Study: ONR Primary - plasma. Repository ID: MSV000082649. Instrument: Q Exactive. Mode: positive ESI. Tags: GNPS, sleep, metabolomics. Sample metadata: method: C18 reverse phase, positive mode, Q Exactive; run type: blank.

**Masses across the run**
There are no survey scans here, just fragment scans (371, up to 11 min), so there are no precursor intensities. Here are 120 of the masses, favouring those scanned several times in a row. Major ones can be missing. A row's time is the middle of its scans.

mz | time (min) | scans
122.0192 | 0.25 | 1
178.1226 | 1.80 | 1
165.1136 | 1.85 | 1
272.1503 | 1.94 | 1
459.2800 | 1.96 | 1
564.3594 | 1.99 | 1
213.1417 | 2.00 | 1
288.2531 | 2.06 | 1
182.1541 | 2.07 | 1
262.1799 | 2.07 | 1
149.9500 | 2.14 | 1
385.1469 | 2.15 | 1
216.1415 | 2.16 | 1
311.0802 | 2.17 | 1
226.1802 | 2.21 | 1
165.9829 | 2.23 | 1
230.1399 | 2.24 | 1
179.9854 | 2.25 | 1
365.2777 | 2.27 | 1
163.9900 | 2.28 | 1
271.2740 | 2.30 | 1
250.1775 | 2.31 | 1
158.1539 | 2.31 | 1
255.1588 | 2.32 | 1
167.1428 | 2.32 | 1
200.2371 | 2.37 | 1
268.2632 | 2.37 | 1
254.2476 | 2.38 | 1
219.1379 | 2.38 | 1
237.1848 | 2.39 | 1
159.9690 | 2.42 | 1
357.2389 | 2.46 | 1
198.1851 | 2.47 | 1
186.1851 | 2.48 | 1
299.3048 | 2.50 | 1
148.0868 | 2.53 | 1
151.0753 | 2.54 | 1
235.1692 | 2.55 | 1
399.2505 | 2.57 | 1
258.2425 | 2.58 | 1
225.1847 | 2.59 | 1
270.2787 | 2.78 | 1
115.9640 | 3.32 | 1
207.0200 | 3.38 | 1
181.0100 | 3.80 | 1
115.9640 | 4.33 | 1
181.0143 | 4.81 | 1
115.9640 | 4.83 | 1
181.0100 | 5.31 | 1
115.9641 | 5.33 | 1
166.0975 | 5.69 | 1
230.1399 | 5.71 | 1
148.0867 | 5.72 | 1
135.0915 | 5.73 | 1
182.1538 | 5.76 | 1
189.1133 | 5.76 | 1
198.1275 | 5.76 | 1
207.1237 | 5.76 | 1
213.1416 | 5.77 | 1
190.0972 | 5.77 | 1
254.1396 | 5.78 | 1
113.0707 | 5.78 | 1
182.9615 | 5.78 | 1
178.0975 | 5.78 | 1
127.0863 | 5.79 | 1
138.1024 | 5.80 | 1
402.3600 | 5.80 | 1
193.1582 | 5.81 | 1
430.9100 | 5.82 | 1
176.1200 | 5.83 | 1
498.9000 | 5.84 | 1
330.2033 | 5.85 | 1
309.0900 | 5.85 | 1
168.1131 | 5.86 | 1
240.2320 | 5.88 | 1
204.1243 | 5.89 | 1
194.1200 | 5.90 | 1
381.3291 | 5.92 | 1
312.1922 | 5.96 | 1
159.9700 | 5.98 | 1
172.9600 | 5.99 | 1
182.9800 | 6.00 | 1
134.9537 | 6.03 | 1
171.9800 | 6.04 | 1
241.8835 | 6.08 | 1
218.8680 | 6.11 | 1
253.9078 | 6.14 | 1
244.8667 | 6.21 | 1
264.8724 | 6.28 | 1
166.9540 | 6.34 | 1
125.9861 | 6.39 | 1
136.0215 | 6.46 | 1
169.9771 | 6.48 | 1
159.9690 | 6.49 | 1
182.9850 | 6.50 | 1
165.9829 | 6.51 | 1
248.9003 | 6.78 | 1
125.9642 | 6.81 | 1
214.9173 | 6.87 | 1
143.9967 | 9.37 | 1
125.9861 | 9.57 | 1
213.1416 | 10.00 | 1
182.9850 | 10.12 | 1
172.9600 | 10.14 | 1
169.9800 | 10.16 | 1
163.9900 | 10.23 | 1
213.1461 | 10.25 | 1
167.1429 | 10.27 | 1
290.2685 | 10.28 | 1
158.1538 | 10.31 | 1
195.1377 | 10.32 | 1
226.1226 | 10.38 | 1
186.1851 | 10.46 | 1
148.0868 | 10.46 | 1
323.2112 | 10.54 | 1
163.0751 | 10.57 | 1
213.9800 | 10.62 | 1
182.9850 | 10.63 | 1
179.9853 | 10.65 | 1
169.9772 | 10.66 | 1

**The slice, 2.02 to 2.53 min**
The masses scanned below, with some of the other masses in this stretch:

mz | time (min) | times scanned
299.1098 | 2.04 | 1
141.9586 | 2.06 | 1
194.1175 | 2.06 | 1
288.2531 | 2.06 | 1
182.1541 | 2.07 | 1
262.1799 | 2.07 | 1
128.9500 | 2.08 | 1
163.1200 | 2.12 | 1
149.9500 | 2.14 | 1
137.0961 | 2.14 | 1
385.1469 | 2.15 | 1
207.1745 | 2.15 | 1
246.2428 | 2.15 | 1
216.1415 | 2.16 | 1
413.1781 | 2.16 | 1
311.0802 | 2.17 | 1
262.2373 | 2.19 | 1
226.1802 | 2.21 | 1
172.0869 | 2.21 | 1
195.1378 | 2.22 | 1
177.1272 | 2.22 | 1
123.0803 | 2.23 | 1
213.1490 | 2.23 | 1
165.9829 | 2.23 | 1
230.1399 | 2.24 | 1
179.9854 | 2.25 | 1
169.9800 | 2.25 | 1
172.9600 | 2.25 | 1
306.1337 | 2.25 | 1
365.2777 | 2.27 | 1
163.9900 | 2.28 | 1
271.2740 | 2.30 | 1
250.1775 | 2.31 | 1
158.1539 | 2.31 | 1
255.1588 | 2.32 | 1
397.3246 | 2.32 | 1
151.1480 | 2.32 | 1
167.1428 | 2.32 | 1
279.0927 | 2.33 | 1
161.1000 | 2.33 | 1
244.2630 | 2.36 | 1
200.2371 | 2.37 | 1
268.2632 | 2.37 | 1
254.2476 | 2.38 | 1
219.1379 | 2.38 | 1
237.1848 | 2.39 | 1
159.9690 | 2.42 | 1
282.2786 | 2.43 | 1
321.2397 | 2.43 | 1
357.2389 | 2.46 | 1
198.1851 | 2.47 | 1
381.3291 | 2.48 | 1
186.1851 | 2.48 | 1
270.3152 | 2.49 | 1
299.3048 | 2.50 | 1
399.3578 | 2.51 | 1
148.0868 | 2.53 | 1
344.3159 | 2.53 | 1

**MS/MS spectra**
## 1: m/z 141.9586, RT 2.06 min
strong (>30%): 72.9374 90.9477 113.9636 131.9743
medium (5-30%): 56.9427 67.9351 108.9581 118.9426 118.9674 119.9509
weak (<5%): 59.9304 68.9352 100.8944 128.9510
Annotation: Reads as inorganic or metal-containing ion.

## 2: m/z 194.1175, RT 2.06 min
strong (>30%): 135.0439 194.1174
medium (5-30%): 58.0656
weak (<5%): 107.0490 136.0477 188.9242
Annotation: [M]+ of C11H16NO2; a weak lead is (4-carboxyphenyl)methyl-trimethylazanium, C[N+](C)(C)Cc1ccc(C(=O)O)cc1 or something close to it.
Ranked candidates for C11H16NO2 [M]+:
  (4-carboxyphenyl)methyl-trimethylazanium, C[N+](C)(C)Cc1ccc(C(=O)O)cc1 (0.35)
  (3-carboxyphenyl)methyl-trimethylazanium, C[N+](C)(C)Cc1cccc(C(=O)O)c1 (0.06)
  none of these (0.59)
Fragment ions:
  m/z 58.0656 C3H8N+
  m/z 107.0490 C7H7O+ (C4H9NO lost)
  m/z 135.0439 C8H7O2+ (C3H9N lost)
  m/z 194.1174 C11H16NO2+ (precursor)

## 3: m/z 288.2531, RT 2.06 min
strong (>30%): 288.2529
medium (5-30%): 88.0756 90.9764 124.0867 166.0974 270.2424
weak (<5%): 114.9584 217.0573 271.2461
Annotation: Ion C16H34NO3+, likely [M+H]+ of C16H33NO3; structure open.

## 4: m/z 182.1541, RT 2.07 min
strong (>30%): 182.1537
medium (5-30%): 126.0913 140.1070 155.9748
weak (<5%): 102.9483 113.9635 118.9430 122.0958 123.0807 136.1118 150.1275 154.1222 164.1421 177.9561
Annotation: Ion C11H20NO+, likely [M+H]+ of C11H19NO; structure open.
Fragment ions:
  m/z 122.0958 C8H12N+ (C3H8O lost)
  m/z 123.0807 C8H11O+ (C3H9N lost)
  m/z 126.0913 C7H12NO+ (C4H8 lost)
  m/z 136.1118 C9H14N+ (C2H6O lost)
  m/z 140.1070 C8H14NO+ (C3H6 lost)
  m/z 150.1275 C10H16N+ (CH4O lost)
  m/z 154.1222 C9H16NO+ (C2H4 lost)
  m/z 182.1537 C11H20NO+ (precursor)

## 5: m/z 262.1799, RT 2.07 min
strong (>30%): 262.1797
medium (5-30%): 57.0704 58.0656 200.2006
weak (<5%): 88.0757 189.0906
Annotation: Ion formula C16H24NO2+; adduct and structure open.
Fragment ions:
  m/z 57.0704 C4H9+
  m/z 58.0656 C3H8N+
  m/z 88.0757 C4H10NO+
  m/z 189.0906 C12H13O2+ (C4H11N lost)
  m/z 262.1797 C16H24NO2+ (precursor)

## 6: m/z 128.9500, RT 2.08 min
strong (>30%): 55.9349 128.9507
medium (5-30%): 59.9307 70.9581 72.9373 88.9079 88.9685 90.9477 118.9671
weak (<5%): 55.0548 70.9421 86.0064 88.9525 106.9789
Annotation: Reads as inorganic or metal-containing ion.

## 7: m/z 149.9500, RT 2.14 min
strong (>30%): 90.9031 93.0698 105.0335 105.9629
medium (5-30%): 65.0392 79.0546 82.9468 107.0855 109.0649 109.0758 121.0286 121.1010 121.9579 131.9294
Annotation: Unassigned.

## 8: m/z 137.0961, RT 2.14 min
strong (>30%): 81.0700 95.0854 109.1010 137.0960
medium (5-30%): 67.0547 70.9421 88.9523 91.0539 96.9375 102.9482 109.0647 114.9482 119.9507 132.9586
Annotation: Ion formula C9H13O+; adduct and structure open.
Ranked candidates for C9H12O [M+H]+:
  4-Ethyl-2-methylphenol, CCc1ccc(O)c(C)c1 (0.05)
  2-Ethyl-6-methylphenol, CCc1cccc(C)c1O (0.04)
  Cc1ccc(C(C)O)cc1 (0.04)
  2-Ethyl-4-methylphenol, CCc1cc(C)ccc1O (0.03)
  none of these (0.84)
Fragment ions:
  m/z 67.0547 C5H7+ (C4H6O lost)
  m/z 81.0700 C6H9+ (C3H4O lost)
  m/z 91.0539 C7H7+ (C2H6O lost)
  m/z 95.0854 C7H11+ (C2H2O lost)
  m/z 109.0647 C7H9O+ (C2H4 lost)
  m/z 109.1010 C8H13+ (CO lost)
  m/z 137.0960 C9H13O+ (precursor)

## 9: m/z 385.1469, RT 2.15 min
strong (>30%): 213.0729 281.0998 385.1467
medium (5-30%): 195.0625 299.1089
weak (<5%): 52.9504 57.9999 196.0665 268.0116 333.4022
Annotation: [M+Na]+ of C16H26O9, probably CC(O)CC(=O)OC(C)CC(=O)OC(C)CC(=O)OC(C)CC(=O)O. Likely class: Carboxylic acids and derivatives.
Ranked candidates for C16H26O9 [M+Na]+:
  CC(O)CC(=O)OC(C)CC(=O)OC(C)CC(=O)OC(C)CC(=O)O (0.78)
  none of these (0.22)
Fragment ions:
  m/z 195.0625 C8H12NaO4+
  m/z 213.0729 C8H14NaO5+
  m/z 281.0998 C12H18NaO6+
  m/z 299.1089 C12H20NaO7+ (C4H6O2 lost)
  m/z 385.1467 C16H26NaO9+ (precursor)

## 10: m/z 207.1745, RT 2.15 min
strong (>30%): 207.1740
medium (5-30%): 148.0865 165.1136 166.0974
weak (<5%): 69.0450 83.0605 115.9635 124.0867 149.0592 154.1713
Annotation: Not annotated.

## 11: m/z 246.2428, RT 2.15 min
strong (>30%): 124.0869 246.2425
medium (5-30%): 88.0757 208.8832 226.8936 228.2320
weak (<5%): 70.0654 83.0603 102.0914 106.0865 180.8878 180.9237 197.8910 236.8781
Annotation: Ion formula probably C14H32NO2+.

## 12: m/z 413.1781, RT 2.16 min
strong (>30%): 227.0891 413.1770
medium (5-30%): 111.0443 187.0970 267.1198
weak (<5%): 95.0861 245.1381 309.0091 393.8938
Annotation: Ion C18H30NaO9+, likely [M+Na]+ of C18H30O9; structure open.
Fragment ions:
  m/z 95.0861 C7H11+
  m/z 111.0443 C6H7O2+
  m/z 187.0970 C9H15O4+
  m/z 227.0891 C9H16NaO5+
  m/z 245.1381 C12H21O5+
  m/z 267.1198 C12H20NaO5+
  m/z 413.1770 C18H30NaO9+ (precursor)

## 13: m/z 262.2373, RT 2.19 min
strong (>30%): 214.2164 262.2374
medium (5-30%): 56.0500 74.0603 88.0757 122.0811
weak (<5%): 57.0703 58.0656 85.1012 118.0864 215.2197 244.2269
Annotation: Ion formula C14H32NO3+; adduct and structure open.
Fragment ions:
  m/z 56.0500 C3H6N+
  m/z 57.0703 C4H9+
  m/z 58.0656 C3H8N+
  m/z 74.0603 C3H8NO+
  m/z 88.0757 C4H10NO+
  m/z 118.0864 C5H12NO2+
  m/z 122.0811 C4H12NO3+
  m/z 214.2164 C13H28NO+ (CH4O2 lost)
  m/z 244.2269 C14H30NO2+ (H2O lost)
  m/z 262.2374 C14H32NO3+ (precursor)

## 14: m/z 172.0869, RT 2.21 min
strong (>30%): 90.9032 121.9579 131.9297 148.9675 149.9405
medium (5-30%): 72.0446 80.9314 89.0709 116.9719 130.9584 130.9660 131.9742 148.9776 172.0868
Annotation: No confident match or formula.

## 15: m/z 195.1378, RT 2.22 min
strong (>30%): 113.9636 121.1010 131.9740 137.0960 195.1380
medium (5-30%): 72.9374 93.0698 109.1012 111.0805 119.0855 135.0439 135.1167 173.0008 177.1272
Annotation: Ion formula C12H19O2+; adduct and structure open.
Fragment ions:
  m/z 93.0698 C7H9+
  m/z 109.1012 C8H13+ (C4H6O2 lost)
  m/z 111.0805 C7H11O+ (C5H8O lost)
  m/z 119.0855 C9H11+ (C3H8O2 lost)
  m/z 121.1010 C9H13+ (C3H6O2 lost)
  m/z 135.1167 C10H15+ (C2H4O2 lost)
  m/z 137.0960 C9H13O+ (C3H6O lost)
  m/z 177.1272 C12H17O+ (H2O lost)
  m/z 195.1380 C12H19O2+ (precursor)

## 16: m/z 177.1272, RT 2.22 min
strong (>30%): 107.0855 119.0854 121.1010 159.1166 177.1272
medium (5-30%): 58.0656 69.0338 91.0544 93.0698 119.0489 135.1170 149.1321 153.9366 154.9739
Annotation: Ion formula C12H17O+; adduct and structure open.
Fragment ions:
  m/z 69.0338 C4H5O+
  m/z 91.0544 C7H7+ (C5H10O lost)
  m/z 93.0698 C7H9+ (C5H8O lost)
  m/z 107.0855 C8H11+ (C4H6O lost)
  m/z 119.0489 C8H7O+ (C4H10 lost)
  m/z 119.0854 C9H11+ (C3H6O lost)
  m/z 121.1010 C9H13+ (C3H4O lost)
  m/z 135.1170 C10H15+ (C2H2O lost)
  m/z 149.1321 C11H17+ (CO lost)
  m/z 159.1166 C12H15+ (H2O lost)
  m/z 177.1272 C12H17O+ (precursor)

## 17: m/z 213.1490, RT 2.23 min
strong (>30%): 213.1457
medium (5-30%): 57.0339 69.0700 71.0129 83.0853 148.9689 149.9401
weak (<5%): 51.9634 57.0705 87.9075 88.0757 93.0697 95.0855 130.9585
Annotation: Unassigned.

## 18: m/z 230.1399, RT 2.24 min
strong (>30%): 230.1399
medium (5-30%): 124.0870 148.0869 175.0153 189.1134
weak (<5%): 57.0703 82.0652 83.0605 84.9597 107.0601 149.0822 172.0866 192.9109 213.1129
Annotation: Ion formula C12H16N5+; adduct and structure open. Likely class: Diazines.
Fragment ions:
  m/z 57.0703 C4H9+
  m/z 82.0652 C5H8N+
  m/z 83.0605 C4H7N2+
  m/z 107.0601 C6H7N2+
  m/z 124.0870 C6H10N3+
  m/z 148.0869 C8H10N3+ (C4H6N2 lost)
  m/z 149.0822 C7H9N4+ (C5H7N lost)
  m/z 172.0866 C10H10N3+ (C2H6N2 lost)
  m/z 189.1134 C10H13N4+ (C2H3N lost)
  m/z 213.1129 C12H13N4+ (NH3 lost)
  m/z 230.1399 C12H16N5+ (precursor)

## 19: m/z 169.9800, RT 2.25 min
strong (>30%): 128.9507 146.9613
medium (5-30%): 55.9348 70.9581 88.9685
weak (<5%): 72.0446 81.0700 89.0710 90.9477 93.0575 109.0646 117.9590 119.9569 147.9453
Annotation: Reads as inorganic or metal-containing ion.

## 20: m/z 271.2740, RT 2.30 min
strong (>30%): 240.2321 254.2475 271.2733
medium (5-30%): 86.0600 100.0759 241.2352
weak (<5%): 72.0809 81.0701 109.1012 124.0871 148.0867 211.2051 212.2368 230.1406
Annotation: Ion C16H35N2O+, likely [M+H]+ of C16H34N2O; structure open.
Ranked candidates for C16H34N2O [M+H]+:
  N-(3-aminopropyl)-N-methyldodecanamide, CCCCCCCCCCCC(=O)N(C)CCCN (0.24)
  none of these (0.76)
Fragment ions:
  m/z 86.0600 C4H8NO+
  m/z 100.0759 C5H10NO+
  m/z 240.2321 C15H30NO+ (CH5N lost)
  m/z 254.2475 C16H32NO+ (NH3 lost)
  m/z 271.2733 C16H35N2O+ (precursor)

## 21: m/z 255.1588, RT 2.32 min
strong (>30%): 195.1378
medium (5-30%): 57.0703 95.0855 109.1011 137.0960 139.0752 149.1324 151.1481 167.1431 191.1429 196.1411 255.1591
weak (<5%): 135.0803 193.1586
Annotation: Ion formula C14H23O4+; adduct and structure open.
Fragment ions:
  m/z 57.0703 C4H9+
  m/z 95.0855 C7H11+
  m/z 109.1011 C8H13+
  m/z 135.0803 C9H11O+
  m/z 137.0960 C9H13O+
  m/z 139.0752 C8H11O2+
  m/z 149.1324 C11H17+
  m/z 151.1481 C11H19+
  m/z 167.1431 C11H19O+ (C3H4O3 lost)
  m/z 191.1429 C13H19O+ (CH2O2 + H2O lost)
  m/z 193.1586 C13H21O+ (CH2O3 lost)
  m/z 195.1378 C12H19O2+ (C2H4O2 lost)
  m/z 255.1591 C14H23O4+ (precursor)

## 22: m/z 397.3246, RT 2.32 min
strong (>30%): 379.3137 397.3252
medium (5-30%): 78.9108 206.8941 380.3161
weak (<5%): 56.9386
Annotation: Losses from the precursor: H2O to 379.3137. Candidate ion formulas, none certain: C23H45N2OS+ 0.12.

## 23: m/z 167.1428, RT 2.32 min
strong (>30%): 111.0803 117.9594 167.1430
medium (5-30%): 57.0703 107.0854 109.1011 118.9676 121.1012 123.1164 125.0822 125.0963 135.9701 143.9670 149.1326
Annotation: Ion formula C11H19O+; adduct and structure open.
Ranked candidates for C11H18O [M+H]+:
  2-Hexylidenecyclopentanone, CCCCCC=C1CCCC1=O (0.05)
  2-butyl-5-methylcyclohex-2-en-1-one, CCCCC1=CCC(C)CC1=O (0.03)
  3-methyl-2-pentylidenecyclopentan-1-one, CCCCC=C1C(=O)CCC1C (0.03)
  none of these (0.89)
Fragment ions:
  m/z 57.0703 C4H9+
  m/z 107.0854 C8H11+ (C3H8O lost)
  m/z 109.1011 C8H13+ (C3H6O lost)
  m/z 111.0803 C7H11O+ (C4H8 lost)
  m/z 121.1012 C9H13+ (C2H6O lost)
  m/z 123.1164 C9H15+ (C2H4O lost)
  m/z 125.0963 C8H13O+ (C3H6 lost)
  m/z 149.1326 C11H17+ (H2O lost)
  m/z 167.1430 C11H19O+ (precursor)

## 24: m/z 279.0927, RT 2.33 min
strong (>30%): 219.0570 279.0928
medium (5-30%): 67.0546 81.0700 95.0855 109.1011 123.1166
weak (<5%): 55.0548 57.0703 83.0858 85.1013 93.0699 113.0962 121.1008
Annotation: Ion formula C18H16OP+; adduct and structure open.

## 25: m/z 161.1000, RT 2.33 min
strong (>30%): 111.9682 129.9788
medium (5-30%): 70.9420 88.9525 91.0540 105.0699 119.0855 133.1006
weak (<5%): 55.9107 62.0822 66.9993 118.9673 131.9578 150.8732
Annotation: No confident match or formula.

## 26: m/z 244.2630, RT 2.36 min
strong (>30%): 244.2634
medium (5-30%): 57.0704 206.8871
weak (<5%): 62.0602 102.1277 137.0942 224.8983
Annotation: Ion C15H34NO+, likely [M+H]+ of C15H33NO; structure open.
Ranked candidates for C15H33NO [M+H]+:
  laurixamine, CCCCCCCCCCCCOCCCN (0.33)
  2-(11-methyldodecylamino)ethanol, CC(C)CCCCCCCCCCNCCO (0.07)
  2-(11-methyldodecoxy)ethanamine, CC(C)CCCCCCCCCCOCCN (0.06)
  none of these (0.54)
Fragment ions:
  m/z 57.0704 C4H9+
  m/z 62.0602 C2H8NO+
  m/z 102.1277 C6H16N+
  m/z 244.2634 C15H34NO+ (precursor)

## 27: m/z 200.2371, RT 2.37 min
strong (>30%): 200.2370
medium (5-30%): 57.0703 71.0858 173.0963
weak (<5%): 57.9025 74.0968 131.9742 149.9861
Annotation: Ion formula C13H30N+; adduct and structure open.

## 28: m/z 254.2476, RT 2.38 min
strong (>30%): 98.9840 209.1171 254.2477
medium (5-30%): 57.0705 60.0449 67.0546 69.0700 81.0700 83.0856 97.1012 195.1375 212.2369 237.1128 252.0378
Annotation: Appears at about the same time as scan 20, and together they fit one molecule, C16H34N2O, as [M+H]+ there and [M+H-NH3]+ here. So this ion is probably C16H32NO+.

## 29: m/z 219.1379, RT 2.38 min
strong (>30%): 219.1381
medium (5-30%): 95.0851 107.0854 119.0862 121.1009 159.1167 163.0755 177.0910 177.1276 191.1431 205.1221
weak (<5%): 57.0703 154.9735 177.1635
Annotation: Ion formula C14H19O2+; adduct and structure open.
Fragment ions:
  m/z 57.0703 C4H9+
  m/z 95.0851 C7H11+
  m/z 107.0854 C8H11+
  m/z 119.0862 C9H11+
  m/z 121.1009 C9H13+ (C5H6O2 lost)
  m/z 159.1167 C12H15+ (C2H4O2 lost)
  m/z 163.0755 C10H11O2+ (C4H8 lost)
  m/z 177.0910 C11H13O2+ (C3H6 lost)
  m/z 177.1276 C12H17O+ (C2H2O lost)
  m/z 191.1431 C13H19O+ (CO lost)
  m/z 205.1221 C13H17O2+ (CH2 lost)
  m/z 219.1381 C14H19O2+ (precursor)

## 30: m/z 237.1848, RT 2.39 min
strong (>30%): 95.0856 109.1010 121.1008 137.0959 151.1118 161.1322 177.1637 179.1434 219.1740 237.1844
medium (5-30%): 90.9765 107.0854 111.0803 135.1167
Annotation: Ion formula C15H25O2+; adduct and structure open.
Fragment ions:
  m/z 95.0856 C7H11+
  m/z 107.0854 C8H11+
  m/z 109.1010 C8H13+
  m/z 111.0803 C7H11O+
  m/z 121.1008 C9H13+
  m/z 135.1167 C10H15+
  m/z 137.0959 C9H13O+
  m/z 151.1118 C10H15O+ (C5H10O lost)
  m/z 161.1322 C12H17+ (C3H8O2 lost)
  m/z 177.1637 C13H21+ (C2H4O2 lost)
  m/z 179.1434 C12H19O+ (C3H6O lost)
  m/z 219.1740 C15H23O+ (H2O lost)
  m/z 237.1844 C15H25O2+ (precursor)

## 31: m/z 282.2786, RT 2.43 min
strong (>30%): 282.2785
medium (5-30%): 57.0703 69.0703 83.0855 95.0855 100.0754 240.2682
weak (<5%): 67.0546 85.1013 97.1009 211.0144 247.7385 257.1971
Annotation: Ion formula C18H36NO+; adduct and structure open.
Fragment ions:
  m/z 57.0703 C4H9+
  m/z 67.0546 C5H7+
  m/z 69.0703 C5H9+
  m/z 83.0855 C6H11+
  m/z 85.1013 C6H13+
  m/z 95.0855 C7H11+
  m/z 97.1009 C7H13+
  m/z 100.0754 C5H10NO+
  m/z 240.2682 C16H34N+ (C2H2O lost)
  m/z 282.2785 C18H36NO+ (precursor)

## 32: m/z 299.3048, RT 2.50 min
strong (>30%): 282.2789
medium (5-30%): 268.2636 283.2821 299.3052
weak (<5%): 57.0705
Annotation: [M+H]+ of C18H38N2O; a weak lead is N-(2-aminoethyl)hexadecanamide, CCCCCCCCCCCCCCCC(=O)NCCN or something close to it.
Fragment ions:
  m/z 268.2636 C17H34NO+ (CH5N lost)
  m/z 282.2789 C18H36NO+ (NH3 lost)
  m/z 299.3052 C18H39N2O+ (precursor)

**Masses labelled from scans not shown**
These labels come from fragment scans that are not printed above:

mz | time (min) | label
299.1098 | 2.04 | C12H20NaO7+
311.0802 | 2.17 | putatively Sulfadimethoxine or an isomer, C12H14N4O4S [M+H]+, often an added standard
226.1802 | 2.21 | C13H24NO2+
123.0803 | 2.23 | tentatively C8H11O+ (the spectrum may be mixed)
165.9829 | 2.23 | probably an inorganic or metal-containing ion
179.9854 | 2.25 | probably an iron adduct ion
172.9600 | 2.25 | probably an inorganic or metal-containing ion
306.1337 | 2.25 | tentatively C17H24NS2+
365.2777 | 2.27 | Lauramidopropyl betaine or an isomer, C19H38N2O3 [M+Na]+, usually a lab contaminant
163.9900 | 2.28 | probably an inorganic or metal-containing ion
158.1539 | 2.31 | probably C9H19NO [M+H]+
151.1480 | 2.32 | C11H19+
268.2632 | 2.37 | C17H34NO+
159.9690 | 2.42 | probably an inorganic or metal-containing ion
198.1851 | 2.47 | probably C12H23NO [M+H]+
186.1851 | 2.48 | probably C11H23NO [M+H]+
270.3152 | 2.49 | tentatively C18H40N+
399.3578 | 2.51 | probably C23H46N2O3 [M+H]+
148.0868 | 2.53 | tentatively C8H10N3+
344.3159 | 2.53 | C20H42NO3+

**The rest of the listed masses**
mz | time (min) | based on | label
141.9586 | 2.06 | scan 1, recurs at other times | probably an inorganic or metal-containing ion (perhaps background, or a peak's tail)
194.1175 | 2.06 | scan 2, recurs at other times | tentatively (4-carboxyphenyl)methyl-trimethylazanium or an isomer, C11H16NO2 [M]+, usually a lab contaminant (perhaps background, or a peak's tail)
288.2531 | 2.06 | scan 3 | probably C16H33NO3 [M+H]+
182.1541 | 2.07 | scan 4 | probably C11H19NO [M+H]+
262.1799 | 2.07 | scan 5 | C16H24NO2+
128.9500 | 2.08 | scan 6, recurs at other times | probably an inorganic or metal-containing ion (perhaps background, or a peak's tail)
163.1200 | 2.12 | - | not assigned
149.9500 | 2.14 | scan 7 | not assigned
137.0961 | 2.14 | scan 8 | C9H13O+
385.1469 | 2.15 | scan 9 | likely CC(O)CC(=O)OC(C)CC(=O)OC(C)CC(=O)OC(C)CC(=O)O, C16H26O9 [M+Na]+
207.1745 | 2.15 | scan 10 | not assigned
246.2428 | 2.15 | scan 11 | tentatively C14H32NO2+
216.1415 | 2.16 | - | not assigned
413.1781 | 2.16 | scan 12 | probably C18H30O9 [M+Na]+
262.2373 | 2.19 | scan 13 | C14H32NO3+
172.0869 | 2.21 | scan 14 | not assigned
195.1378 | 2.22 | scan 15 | C12H19O2+
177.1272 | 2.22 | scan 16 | C12H17O+
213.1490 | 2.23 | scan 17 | not assigned
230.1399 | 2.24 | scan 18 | C12H16N5+
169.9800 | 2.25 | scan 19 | probably an inorganic or metal-containing ion
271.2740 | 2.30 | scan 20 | probably C16H34N2O [M+H]+
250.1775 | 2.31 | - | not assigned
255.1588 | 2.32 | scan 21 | C14H23O4+
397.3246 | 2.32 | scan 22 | not assigned
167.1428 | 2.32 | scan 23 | C11H19O+
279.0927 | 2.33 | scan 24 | probably C18H16OP+
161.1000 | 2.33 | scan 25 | not assigned
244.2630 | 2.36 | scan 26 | probably C15H33NO [M+H]+
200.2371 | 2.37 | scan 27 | probably C13H30N+
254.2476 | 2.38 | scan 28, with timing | probably [M+H-NH3]+ of the molecule that gives 271.2740 (C16H34N2O)
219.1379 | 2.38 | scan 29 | C14H19O2+
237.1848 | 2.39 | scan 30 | C15H25O2+
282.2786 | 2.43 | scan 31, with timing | probably [M+H-NH3]+ of the molecule that gives 299.3048 (tentatively N-(2-aminoethyl)hexadecanamide or an isomer), usually a lab contaminant
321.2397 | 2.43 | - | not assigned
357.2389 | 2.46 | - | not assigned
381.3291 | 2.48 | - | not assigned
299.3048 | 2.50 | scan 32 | tentatively N-(2-aminoethyl)hexadecanamide or an isomer, C18H38N2O [M+H]+, usually a lab contaminant

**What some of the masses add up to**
- At 2.30 min, 2 masses probably come from one molecule, C16H34N2O: 271.2740 [M+H]+ and 254.2476 [M+H-NH3]+.
- At 2.50 min, 2 masses probably come from one molecule, tentatively N-(2-aminoethyl)hexadecanamide or an isomer (C18H38N2O), usually a lab contaminant: 299.3048 [M+H]+ and 282.2786 [M+H-NH3]+.